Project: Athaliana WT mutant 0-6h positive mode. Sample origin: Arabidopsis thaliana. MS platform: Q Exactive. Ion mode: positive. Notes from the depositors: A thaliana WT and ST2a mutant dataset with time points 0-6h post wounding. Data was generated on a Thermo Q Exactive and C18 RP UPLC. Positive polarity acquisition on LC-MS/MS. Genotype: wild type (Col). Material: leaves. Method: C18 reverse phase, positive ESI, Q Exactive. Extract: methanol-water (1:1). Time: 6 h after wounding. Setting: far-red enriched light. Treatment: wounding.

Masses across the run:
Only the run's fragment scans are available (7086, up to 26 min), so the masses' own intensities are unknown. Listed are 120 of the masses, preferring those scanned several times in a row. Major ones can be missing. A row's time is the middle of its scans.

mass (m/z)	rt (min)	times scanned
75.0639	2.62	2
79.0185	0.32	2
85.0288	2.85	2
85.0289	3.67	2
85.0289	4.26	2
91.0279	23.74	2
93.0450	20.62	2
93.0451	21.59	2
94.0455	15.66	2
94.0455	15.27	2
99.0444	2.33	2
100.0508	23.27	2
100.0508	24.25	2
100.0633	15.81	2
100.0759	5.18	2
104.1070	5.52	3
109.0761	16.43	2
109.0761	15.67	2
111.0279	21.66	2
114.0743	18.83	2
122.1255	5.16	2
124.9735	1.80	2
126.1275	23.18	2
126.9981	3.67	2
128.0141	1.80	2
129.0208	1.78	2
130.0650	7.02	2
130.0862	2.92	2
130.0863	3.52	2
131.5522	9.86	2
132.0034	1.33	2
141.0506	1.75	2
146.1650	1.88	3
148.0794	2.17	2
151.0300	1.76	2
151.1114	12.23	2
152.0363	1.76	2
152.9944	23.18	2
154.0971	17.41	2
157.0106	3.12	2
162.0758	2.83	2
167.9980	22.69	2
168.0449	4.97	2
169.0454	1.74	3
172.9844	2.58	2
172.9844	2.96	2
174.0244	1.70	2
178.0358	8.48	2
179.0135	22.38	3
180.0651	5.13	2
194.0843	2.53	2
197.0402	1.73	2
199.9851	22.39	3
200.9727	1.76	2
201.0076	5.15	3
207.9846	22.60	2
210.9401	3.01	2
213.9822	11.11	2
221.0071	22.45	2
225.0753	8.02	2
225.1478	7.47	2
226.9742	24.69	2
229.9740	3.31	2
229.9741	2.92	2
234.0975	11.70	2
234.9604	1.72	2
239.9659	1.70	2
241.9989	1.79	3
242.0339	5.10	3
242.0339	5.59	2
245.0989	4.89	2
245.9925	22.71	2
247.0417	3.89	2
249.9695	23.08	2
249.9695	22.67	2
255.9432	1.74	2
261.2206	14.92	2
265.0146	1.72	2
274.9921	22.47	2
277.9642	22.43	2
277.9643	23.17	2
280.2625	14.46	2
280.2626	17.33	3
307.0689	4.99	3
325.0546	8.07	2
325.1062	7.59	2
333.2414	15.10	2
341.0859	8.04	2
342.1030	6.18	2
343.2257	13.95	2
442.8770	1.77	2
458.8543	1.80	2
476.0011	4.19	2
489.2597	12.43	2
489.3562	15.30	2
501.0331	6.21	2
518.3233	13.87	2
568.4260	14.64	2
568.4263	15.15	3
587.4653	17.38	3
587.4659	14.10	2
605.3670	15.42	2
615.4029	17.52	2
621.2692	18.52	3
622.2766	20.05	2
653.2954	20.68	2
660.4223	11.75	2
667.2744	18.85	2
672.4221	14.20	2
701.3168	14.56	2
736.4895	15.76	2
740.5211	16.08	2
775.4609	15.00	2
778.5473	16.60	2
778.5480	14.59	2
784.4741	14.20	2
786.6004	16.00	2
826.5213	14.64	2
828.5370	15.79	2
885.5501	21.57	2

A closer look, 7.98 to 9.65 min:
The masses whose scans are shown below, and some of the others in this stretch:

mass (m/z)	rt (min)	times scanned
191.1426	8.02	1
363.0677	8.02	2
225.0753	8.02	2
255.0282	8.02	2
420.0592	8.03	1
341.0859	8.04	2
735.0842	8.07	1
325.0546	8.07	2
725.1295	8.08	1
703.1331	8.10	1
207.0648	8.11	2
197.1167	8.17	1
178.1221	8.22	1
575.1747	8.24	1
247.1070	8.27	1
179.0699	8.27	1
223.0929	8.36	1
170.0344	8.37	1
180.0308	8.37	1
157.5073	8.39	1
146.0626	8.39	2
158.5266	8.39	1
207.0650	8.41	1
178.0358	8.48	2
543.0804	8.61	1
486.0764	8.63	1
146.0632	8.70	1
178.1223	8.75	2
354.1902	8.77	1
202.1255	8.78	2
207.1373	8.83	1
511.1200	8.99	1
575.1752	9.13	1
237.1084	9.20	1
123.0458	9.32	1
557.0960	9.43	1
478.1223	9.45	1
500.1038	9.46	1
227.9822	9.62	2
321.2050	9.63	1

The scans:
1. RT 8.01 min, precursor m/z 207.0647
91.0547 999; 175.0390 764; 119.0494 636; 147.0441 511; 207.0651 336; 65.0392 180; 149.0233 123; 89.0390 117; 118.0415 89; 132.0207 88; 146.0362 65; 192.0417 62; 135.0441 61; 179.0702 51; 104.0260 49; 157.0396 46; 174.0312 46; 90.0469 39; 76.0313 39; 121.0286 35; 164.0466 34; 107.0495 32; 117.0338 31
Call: Ion formula C11H11O4+; adduct and structure open.
Peak assignments: 65.0392: C5H5+; 89.0390: C7H5+; 91.0547: C7H7+; 119.0494: C8H7O+ loss of C3H4O3; 135.0441: C8H7O2+ loss of C3H4O2; 147.0441: C9H7O2+ loss of C2H4O2; 149.0233: C8H5O3+ loss of C3H6O; 175.0390: C10H7O3+ loss of CH4O; 179.0702: C10H11O3+ loss of CO; 207.0651: C11H11O4+ (precursor)

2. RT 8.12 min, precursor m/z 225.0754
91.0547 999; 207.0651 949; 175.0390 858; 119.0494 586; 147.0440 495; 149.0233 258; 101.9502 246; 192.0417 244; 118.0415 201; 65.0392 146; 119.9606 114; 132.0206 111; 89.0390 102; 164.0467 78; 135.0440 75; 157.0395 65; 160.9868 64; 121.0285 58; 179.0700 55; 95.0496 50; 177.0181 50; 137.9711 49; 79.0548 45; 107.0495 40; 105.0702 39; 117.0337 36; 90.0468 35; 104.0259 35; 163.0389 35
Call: Neutral formula C11H12O5 ([M+H]+); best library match Sinapic acid, SMILES COc1cc(C=CC(=O)O)cc(OC)c1O.
Peak assignments: 65.0392: C5H5+; 79.0548: C6H7+; 89.0390: C7H5+; 91.0547: C7H7+ benzyl/tropylium; 95.0496: C6H7O+; 107.0495: C7H7O+; 117.0337: C8H5O+; 118.0415: C8H6O+•; 119.0494: C8H7O+; 121.0285: C7H5O2+; 135.0440: C8H7O2+ loss of C3H6O3; 147.0440: C9H7O2+ coumaroyl acylium; 149.0233: C8H5O3+ loss of C3H8O2; 163.0389: C9H7O3+ caffeoyl acylium; 175.0390: C10H7O3+; 177.0181: C9H5O4+; 179.0700: C10H11O3+ loss of CH2O2; 192.0417: C10H8O4+•; 207.0651: C11H11O4+ loss of H2O

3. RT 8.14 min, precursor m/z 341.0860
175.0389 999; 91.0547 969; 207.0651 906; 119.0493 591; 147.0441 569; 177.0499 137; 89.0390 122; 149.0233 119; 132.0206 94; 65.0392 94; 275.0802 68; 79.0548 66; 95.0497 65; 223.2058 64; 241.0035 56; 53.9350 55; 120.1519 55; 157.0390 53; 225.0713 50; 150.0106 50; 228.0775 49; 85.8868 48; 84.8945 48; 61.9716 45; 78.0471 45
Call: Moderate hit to Sinapoyl malate, COc1cc(C=CC(=O)OC(CC(=O)O)C(=O)O)cc(OC)c1O; C15H16O9 as [M+H]+. The formula is firmer than the structure.
Peak assignments: 65.0392: C5H5+; 89.0390: C7H5+; 91.0547: C7H7+; 119.0493: C8H7O+; 147.0441: C9H7O2+; 149.0233: C8H5O3+; 175.0389: C10H7O3+; 207.0651: C11H11O4+

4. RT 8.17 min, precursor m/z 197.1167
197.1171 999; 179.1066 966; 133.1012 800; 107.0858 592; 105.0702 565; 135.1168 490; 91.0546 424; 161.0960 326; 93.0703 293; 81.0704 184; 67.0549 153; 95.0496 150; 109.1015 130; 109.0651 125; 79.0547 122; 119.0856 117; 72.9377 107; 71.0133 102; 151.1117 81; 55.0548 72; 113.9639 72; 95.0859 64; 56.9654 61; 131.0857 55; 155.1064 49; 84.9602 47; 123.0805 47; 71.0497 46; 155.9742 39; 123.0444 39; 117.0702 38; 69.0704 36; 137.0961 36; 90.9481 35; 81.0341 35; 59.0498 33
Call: Formula C11H16O3, ion [M+H]+. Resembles Loliolide (CC1(C)CC(O)CC2(C)OC(=O)C=C12) but not peak for peak; possibly an isomer.
Peak assignments: 79.0547: C6H7+; 81.0704: C6H9+; 91.0546: C7H7+; 93.0703: C7H9+; 95.0496: C6H7O+; 95.0859: C7H11+; 105.0702: C8H9+ loss of C3H8O3; 107.0858: C8H11+ loss of C3H6O3; 109.0651: C7H9O+ loss of C4H8O2; 109.1015: C8H13+ loss of C3H4O3; 119.0856: C9H11+ loss of C2H6O3; 123.0444: C7H7O2+ loss of C4H10O; 123.0805: C8H11O+ loss of C3H6O2; 131.0857: C10H11+; 133.1012: C10H13+ loss of CH2O2 + H2O; 135.1168: C10H15+ loss of CH2O3; 137.0961: C9H13O+ loss of C2H4O2; 151.1117: C10H15O+ loss of CH2O2; 161.0960: C11H13O+ loss of 2 H2O; 179.1066: C11H15O2+ loss of H2O; 197.1171: C11H17O3+ (precursor)

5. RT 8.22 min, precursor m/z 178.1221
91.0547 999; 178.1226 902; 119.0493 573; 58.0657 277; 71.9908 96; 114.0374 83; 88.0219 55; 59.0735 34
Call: Ion formula C11H16NO+; adduct and structure open.
Candidates for C11H16NO [M]+, with the chance of each: trimethyl-(2-oxo-1-phenylethyl)azanium, C[N+](C)(C)C(C=O)c1ccccc1: 0.09; (4-formylphenyl)methyl-trimethylazanium, C[N+](C)(C)Cc1ccc(C=O)cc1: 0.09; trimethyl(phenacyl)azanium, C[N+](C)(C)CC(=O)c1ccccc1: 0.07; other: 0.75
Peak assignments: 58.0657: C3H8N+; 91.0547: C7H7+ loss of C4H9NO; 119.0493: C8H7O+ loss of C3H9N; 178.1226: C11H16NO+ (precursor)

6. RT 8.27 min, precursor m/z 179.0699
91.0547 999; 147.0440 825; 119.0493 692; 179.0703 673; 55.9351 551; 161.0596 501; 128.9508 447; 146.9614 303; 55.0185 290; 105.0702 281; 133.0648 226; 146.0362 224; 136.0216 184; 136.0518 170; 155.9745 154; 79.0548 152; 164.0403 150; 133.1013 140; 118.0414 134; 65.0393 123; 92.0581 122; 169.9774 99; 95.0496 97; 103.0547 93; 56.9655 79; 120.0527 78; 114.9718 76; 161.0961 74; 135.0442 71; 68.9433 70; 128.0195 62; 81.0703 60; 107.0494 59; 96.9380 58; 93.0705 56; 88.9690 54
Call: Formula C10H10O3, ion [M+H]+. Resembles Coniferyl aldehyde (COc1cc(C=CC=O)ccc1O) but not peak for peak; possibly an isomer.
Peak assignments: 79.0548: C6H7+; 91.0547: C7H7+ loss of C3H4O3; 95.0496: C6H7O+ loss of C4H4O2; 103.0547: C8H7+ loss of C2H4O3; 105.0702: C8H9+ loss of C2H2O3; 118.0414: C8H6O+•; 119.0493: C8H7O+ loss of C2H4O2; 133.0648: C9H9O+ loss of CH2O2; 135.0442: C8H7O2+ loss of C2H4O; 136.0518: C8H8O2+•; 146.0362: C9H6O2+•; 147.0440: C9H7O2+ loss of CH4O; 161.0596: C10H9O2+ loss of H2O; 179.0703: C10H11O3+ (precursor)

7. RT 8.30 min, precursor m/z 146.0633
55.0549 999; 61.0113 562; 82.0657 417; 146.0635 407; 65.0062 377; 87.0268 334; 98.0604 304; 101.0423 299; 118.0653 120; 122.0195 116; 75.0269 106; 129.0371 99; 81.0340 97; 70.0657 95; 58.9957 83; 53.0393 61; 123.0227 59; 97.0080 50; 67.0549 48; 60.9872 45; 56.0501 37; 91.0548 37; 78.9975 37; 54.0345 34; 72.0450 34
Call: Ion formula C6H12NOS+; adduct and structure open. Class: Sulfoxides.
Peak assignments: 53.0393: C4H5+ loss of C2H7NOS; 55.0549: C4H7+ loss of C2H5NOS; 58.9957: C2H3S+ loss of C4H9NO; 61.0113: C2H5S+ loss of C4H7NO; 65.0062: CH5OS+ loss of C5H7N; 67.0549: C5H7+ loss of CH5NOS; 70.0657: C4H8N+ loss of C2H4OS; 75.0269: C3H7S+ loss of C3H5NO; 81.0340: C5H5O+; 82.0657: C5H8N+ loss of CH4OS; 87.0268: C4H7S+ loss of C2H5NO; 98.0604: C5H8NO+ loss of CH4S; 101.0423: C5H9S+ loss of CH3NO; 129.0371: C6H9OS+ loss of NH3; 146.0635: C6H12NOS+ (precursor)

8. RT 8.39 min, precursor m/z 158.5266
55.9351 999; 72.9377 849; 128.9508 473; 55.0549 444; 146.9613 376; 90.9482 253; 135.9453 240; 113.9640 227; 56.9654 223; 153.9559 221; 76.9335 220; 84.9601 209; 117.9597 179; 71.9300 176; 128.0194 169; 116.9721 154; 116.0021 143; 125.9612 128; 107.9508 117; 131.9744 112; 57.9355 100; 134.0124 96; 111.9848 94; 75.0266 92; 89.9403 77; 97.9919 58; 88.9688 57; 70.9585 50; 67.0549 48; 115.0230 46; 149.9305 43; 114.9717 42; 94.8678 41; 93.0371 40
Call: Reads as inorganic or metal-containing ion.

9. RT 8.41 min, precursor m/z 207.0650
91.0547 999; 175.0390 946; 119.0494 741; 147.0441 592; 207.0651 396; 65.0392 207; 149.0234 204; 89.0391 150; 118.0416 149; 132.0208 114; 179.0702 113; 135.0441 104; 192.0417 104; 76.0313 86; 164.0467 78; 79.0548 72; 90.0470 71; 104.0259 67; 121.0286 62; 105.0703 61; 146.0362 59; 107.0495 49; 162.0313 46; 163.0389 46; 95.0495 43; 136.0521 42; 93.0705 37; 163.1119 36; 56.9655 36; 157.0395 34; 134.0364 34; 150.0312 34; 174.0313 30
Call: Neutral formula C11H12O5 ([M+H-H2O]+); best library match Sinapic acid, SMILES COc1cc(C=CC(=O)O)cc(OC)c1O.
Peak assignments: 65.0392: C5H5+; 79.0548: C6H7+; 89.0391: C7H5+; 91.0547: C7H7+ benzyl/tropylium; 107.0495: C7H7O+; 118.0416: C8H6O+•; 119.0494: C8H7O+ loss of C3H4O3; 121.0286: C7H5O2+ loss of C4H6O2; 135.0441: C8H7O2+ loss of C3H4O2; 147.0441: C9H7O2+ coumaroyl acylium; 149.0234: C8H5O3+ loss of C3H6O; 163.0389: C9H7O3+ caffeoyl acylium; 175.0390: C10H7O3+ loss of CH4O; 179.0702: C10H11O3+ loss of CO; 192.0417: C10H8O4+•; 207.0651: C11H11O4+ (precursor)

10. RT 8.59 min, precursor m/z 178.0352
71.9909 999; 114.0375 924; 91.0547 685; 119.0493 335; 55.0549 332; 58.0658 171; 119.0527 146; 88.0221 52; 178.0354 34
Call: sulforaphane, C[S+]([O-])CCCCN=C=S; C6H11NOS2, [M+H]+. No standard was run. Class: Sulfoxides.
Candidates for C6H11NOS2 [M+H]+, with the chance of each: sulforaphane, C[S+]([O-])CCCCN=C=S: 0.94; other: 0.06
Peak assignments: 55.0549: C4H7+; 58.0658: C3H8N+; 71.9909: C2H2NS+; 88.0221: C3H6NS+ loss of C3H6OS; 114.0375: C5H8NS+ (*CCCCN=C=S); 119.0527: C5H11OS+ (*CCCC[S+](C)[O-]); 178.0354: C6H12NOS2+ (precursor)

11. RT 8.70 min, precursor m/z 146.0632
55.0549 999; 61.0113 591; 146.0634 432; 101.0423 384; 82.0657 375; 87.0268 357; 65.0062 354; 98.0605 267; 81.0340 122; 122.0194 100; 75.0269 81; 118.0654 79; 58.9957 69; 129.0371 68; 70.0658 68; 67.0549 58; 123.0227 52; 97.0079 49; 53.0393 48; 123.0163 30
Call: Ion formula C6H12NOS+; adduct and structure open. Class: Sulfoxides.
Peak assignments: 53.0393: C4H5+ loss of C2H7NOS; 55.0549: C4H7+ loss of C2H5NOS; 58.9957: C2H3S+ loss of C4H9NO; 61.0113: C2H5S+ loss of C4H7NO; 65.0062: CH5OS+ loss of C5H7N; 67.0549: C5H7+ loss of CH5NOS; 70.0658: C4H8N+ loss of C2H4OS; 75.0269: C3H7S+ loss of C3H5NO; 81.0340: C5H5O+; 82.0657: C5H8N+ loss of CH4OS; 87.0268: C4H7S+ loss of C2H5NO; 98.0605: C5H8NO+ loss of CH4S; 101.0423: C5H9S+ loss of CH3NO; 129.0371: C6H9OS+ loss of NH3; 146.0634: C6H12NOS+ (precursor)

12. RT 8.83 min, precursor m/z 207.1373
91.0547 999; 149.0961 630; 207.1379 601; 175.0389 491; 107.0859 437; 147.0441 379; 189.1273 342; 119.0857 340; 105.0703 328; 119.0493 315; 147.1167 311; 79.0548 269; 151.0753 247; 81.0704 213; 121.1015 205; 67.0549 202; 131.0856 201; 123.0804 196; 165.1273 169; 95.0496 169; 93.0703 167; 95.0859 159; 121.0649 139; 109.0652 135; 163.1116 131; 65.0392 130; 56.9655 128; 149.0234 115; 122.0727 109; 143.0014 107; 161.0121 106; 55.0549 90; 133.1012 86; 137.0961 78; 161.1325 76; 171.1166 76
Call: Ion formula C13H19O2+; adduct and structure open.
Candidates for C13H18O2 [M+H]+, with the chance of each: 3,5,5-trimethyl-4-[(E)-3-oxobut-1-enyl]cyclohex-2-en-1-one, CC(=O)C=CC1C(C)=CC(=O)CC1(C)C: 0.08; 4-Oxo-b-ionone, CC(=O)C=CC1=C(C)C(=O)CCC1(C)C: 0.03; other: 0.89
Peak assignments: 55.0549: C4H7+; 65.0392: C5H5+; 67.0549: C5H7+; 79.0548: C6H7+; 81.0704: C6H9+; 91.0547: C7H7+; 93.0703: C7H9+; 95.0496: C6H7O+; 95.0859: C7H11+; 105.0703: C8H9+; 107.0859: C8H11+; 109.0652: C7H9O+ loss of C6H10O; 119.0493: C8H7O+ loss of C5H12O; 119.0857: C9H11+ loss of C4H8O2; 121.0649: C8H9O+ loss of C5H10O; 121.1015: C9H13+ loss of C4H6O2; 122.0727: C8H10O+•; 123.0804: C8H11O+ loss of C5H8O; 131.0856: C10H11+ loss of C3H8O2; 133.1012: C10H13+ loss of C3H6O2; 137.0961: C9H13O+ loss of C4H6O; 147.1167: C11H15+ loss of C2H4O2; 149.0961: C10H13O+ loss of C3H6O; 151.0753: C9H11O2+ loss of C4H8; 161.1325: C12H17+ loss of CH2O2; 163.1116: C11H15O+ loss of C2H4O; 165.1273: C11H17O+ loss of C2H2O; 171.1166: C13H15+ loss of 2 H2O; 189.1273: C13H17O+ loss of H2O; 207.1379: C13H19O2+ (precursor)

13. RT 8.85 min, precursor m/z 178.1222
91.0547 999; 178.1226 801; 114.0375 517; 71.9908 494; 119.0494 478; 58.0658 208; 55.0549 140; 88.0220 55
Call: Ion formula C11H16NO+; adduct and structure open.
Candidates for C11H16NO [M]+, with the chance of each: trimethyl-(2-oxo-1-phenylethyl)azanium, C[N+](C)(C)C(C=O)c1ccccc1: 0.09; (4-formylphenyl)methyl-trimethylazanium, C[N+](C)(C)Cc1ccc(C=O)cc1: 0.09; trimethyl(phenacyl)azanium, C[N+](C)(C)CC(=O)c1ccccc1: 0.07; other: 0.75
Peak assignments: 55.0549: C4H7+; 58.0658: C3H8N+; 91.0547: C7H7+ loss of C4H9NO; 119.0494: C8H7O+ loss of C3H9N; 178.1226: C11H16NO+ (precursor)

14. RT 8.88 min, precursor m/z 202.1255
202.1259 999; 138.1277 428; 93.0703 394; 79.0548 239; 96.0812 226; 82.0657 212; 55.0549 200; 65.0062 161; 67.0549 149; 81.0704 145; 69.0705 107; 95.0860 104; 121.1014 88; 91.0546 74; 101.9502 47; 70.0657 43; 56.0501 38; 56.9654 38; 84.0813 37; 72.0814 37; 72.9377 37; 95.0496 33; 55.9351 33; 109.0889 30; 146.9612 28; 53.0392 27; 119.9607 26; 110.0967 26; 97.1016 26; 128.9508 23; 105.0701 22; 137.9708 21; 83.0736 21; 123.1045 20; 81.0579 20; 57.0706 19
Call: Formula C10H19NOS, ion [M+H]+. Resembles 9-methanesulfinylnonanenitrile (CS(=O)CCCCCCCCC#N) but not peak for peak; possibly an isomer.
Peak assignments: 79.0548: C6H7+; 81.0704: C6H9+; 82.0657: C5H8N+; 93.0703: C7H9+; 95.0860: C7H11+; 96.0812: C6H10N+; 121.1014: C9H13+; 138.1277: C9H16N+ loss of CH4OS; 202.1259: C10H20NOS+ (precursor)

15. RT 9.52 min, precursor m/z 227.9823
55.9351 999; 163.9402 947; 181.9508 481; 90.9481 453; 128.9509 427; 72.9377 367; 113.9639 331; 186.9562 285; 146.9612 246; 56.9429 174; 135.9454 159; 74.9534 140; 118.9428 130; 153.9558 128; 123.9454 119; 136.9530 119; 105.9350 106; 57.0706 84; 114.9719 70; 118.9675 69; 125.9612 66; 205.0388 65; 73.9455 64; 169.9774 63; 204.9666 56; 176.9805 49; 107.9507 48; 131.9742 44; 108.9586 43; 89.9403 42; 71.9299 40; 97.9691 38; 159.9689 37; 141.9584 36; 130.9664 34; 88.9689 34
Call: Reads as inorganic or metal-containing ion.

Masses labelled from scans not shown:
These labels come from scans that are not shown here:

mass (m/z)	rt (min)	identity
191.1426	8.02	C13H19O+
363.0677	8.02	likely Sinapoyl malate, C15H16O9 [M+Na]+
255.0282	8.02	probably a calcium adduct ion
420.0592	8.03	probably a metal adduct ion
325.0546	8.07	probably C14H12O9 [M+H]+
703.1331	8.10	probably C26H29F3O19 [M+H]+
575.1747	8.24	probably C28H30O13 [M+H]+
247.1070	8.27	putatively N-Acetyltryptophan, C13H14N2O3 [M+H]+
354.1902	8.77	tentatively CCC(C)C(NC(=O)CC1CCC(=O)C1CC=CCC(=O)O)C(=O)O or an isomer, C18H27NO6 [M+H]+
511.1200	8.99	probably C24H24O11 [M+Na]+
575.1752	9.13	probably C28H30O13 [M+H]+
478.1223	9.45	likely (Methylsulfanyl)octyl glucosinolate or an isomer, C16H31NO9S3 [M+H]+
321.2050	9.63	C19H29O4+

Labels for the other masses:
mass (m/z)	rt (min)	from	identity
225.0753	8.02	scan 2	putatively Sinapic acid, C11H12O5 [M+H]+
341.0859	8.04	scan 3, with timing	probably [M+H]+ of the molecule that gives 363.0677 (likely Sinapoyl malate)
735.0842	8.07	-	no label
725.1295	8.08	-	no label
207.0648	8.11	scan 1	C11H11O4+
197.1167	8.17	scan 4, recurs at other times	tentatively Loliolide or an isomer, C11H16O3 [M+H]+ (perhaps background, or a peak's tail)
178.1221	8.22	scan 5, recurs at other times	C11H16NO+ (perhaps background, or a peak's tail)
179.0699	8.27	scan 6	tentatively Coniferyl aldehyde or an isomer, C10H10O3 [M+H]+
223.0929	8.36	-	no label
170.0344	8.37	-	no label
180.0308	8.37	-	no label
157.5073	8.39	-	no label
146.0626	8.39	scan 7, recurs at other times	C6H12NOS+ (perhaps background, or a peak's tail)
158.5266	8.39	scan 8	probably an inorganic or metal-containing ion
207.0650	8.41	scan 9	putatively Sinapic acid, C11H12O5 [M+H-H2O]+
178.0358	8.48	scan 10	sulforaphane, C6H11NOS2 [M+H]+
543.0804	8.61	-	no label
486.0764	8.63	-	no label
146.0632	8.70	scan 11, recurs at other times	C6H12NOS+ (perhaps background, or a peak's tail)
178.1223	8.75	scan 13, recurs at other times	C11H16NO+ (perhaps background, or a peak's tail)
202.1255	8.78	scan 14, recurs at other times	tentatively 9-methanesulfinylnonanenitrile or an isomer, C10H19NOS [M+H]+ (perhaps background, or a peak's tail)
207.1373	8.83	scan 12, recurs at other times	C13H19O2+ (perhaps background, or a peak's tail)
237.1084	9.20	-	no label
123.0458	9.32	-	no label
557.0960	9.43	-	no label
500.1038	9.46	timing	probably [M+Na]+ of the molecule that gives 478.1223 (likely (Methylsulfanyl)octyl glucosinolate or an isomer)
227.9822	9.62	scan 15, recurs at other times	probably an inorganic or metal-containing ion (perhaps background, or a peak's tail)

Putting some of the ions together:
- At 8.02 min, 2 masses probably come from one molecule, likely Sinapoyl malate (C15H16O9): 363.0677 [M+Na]+ and 341.0859 [M+H]+.
- At 9.45 min, 2 masses probably come from one molecule, likely (Methylsulfanyl)octyl glucosinolate or an isomer (C16H31NO9S3): 478.1223 [M+H]+ and 500.1038 [M+Na]+.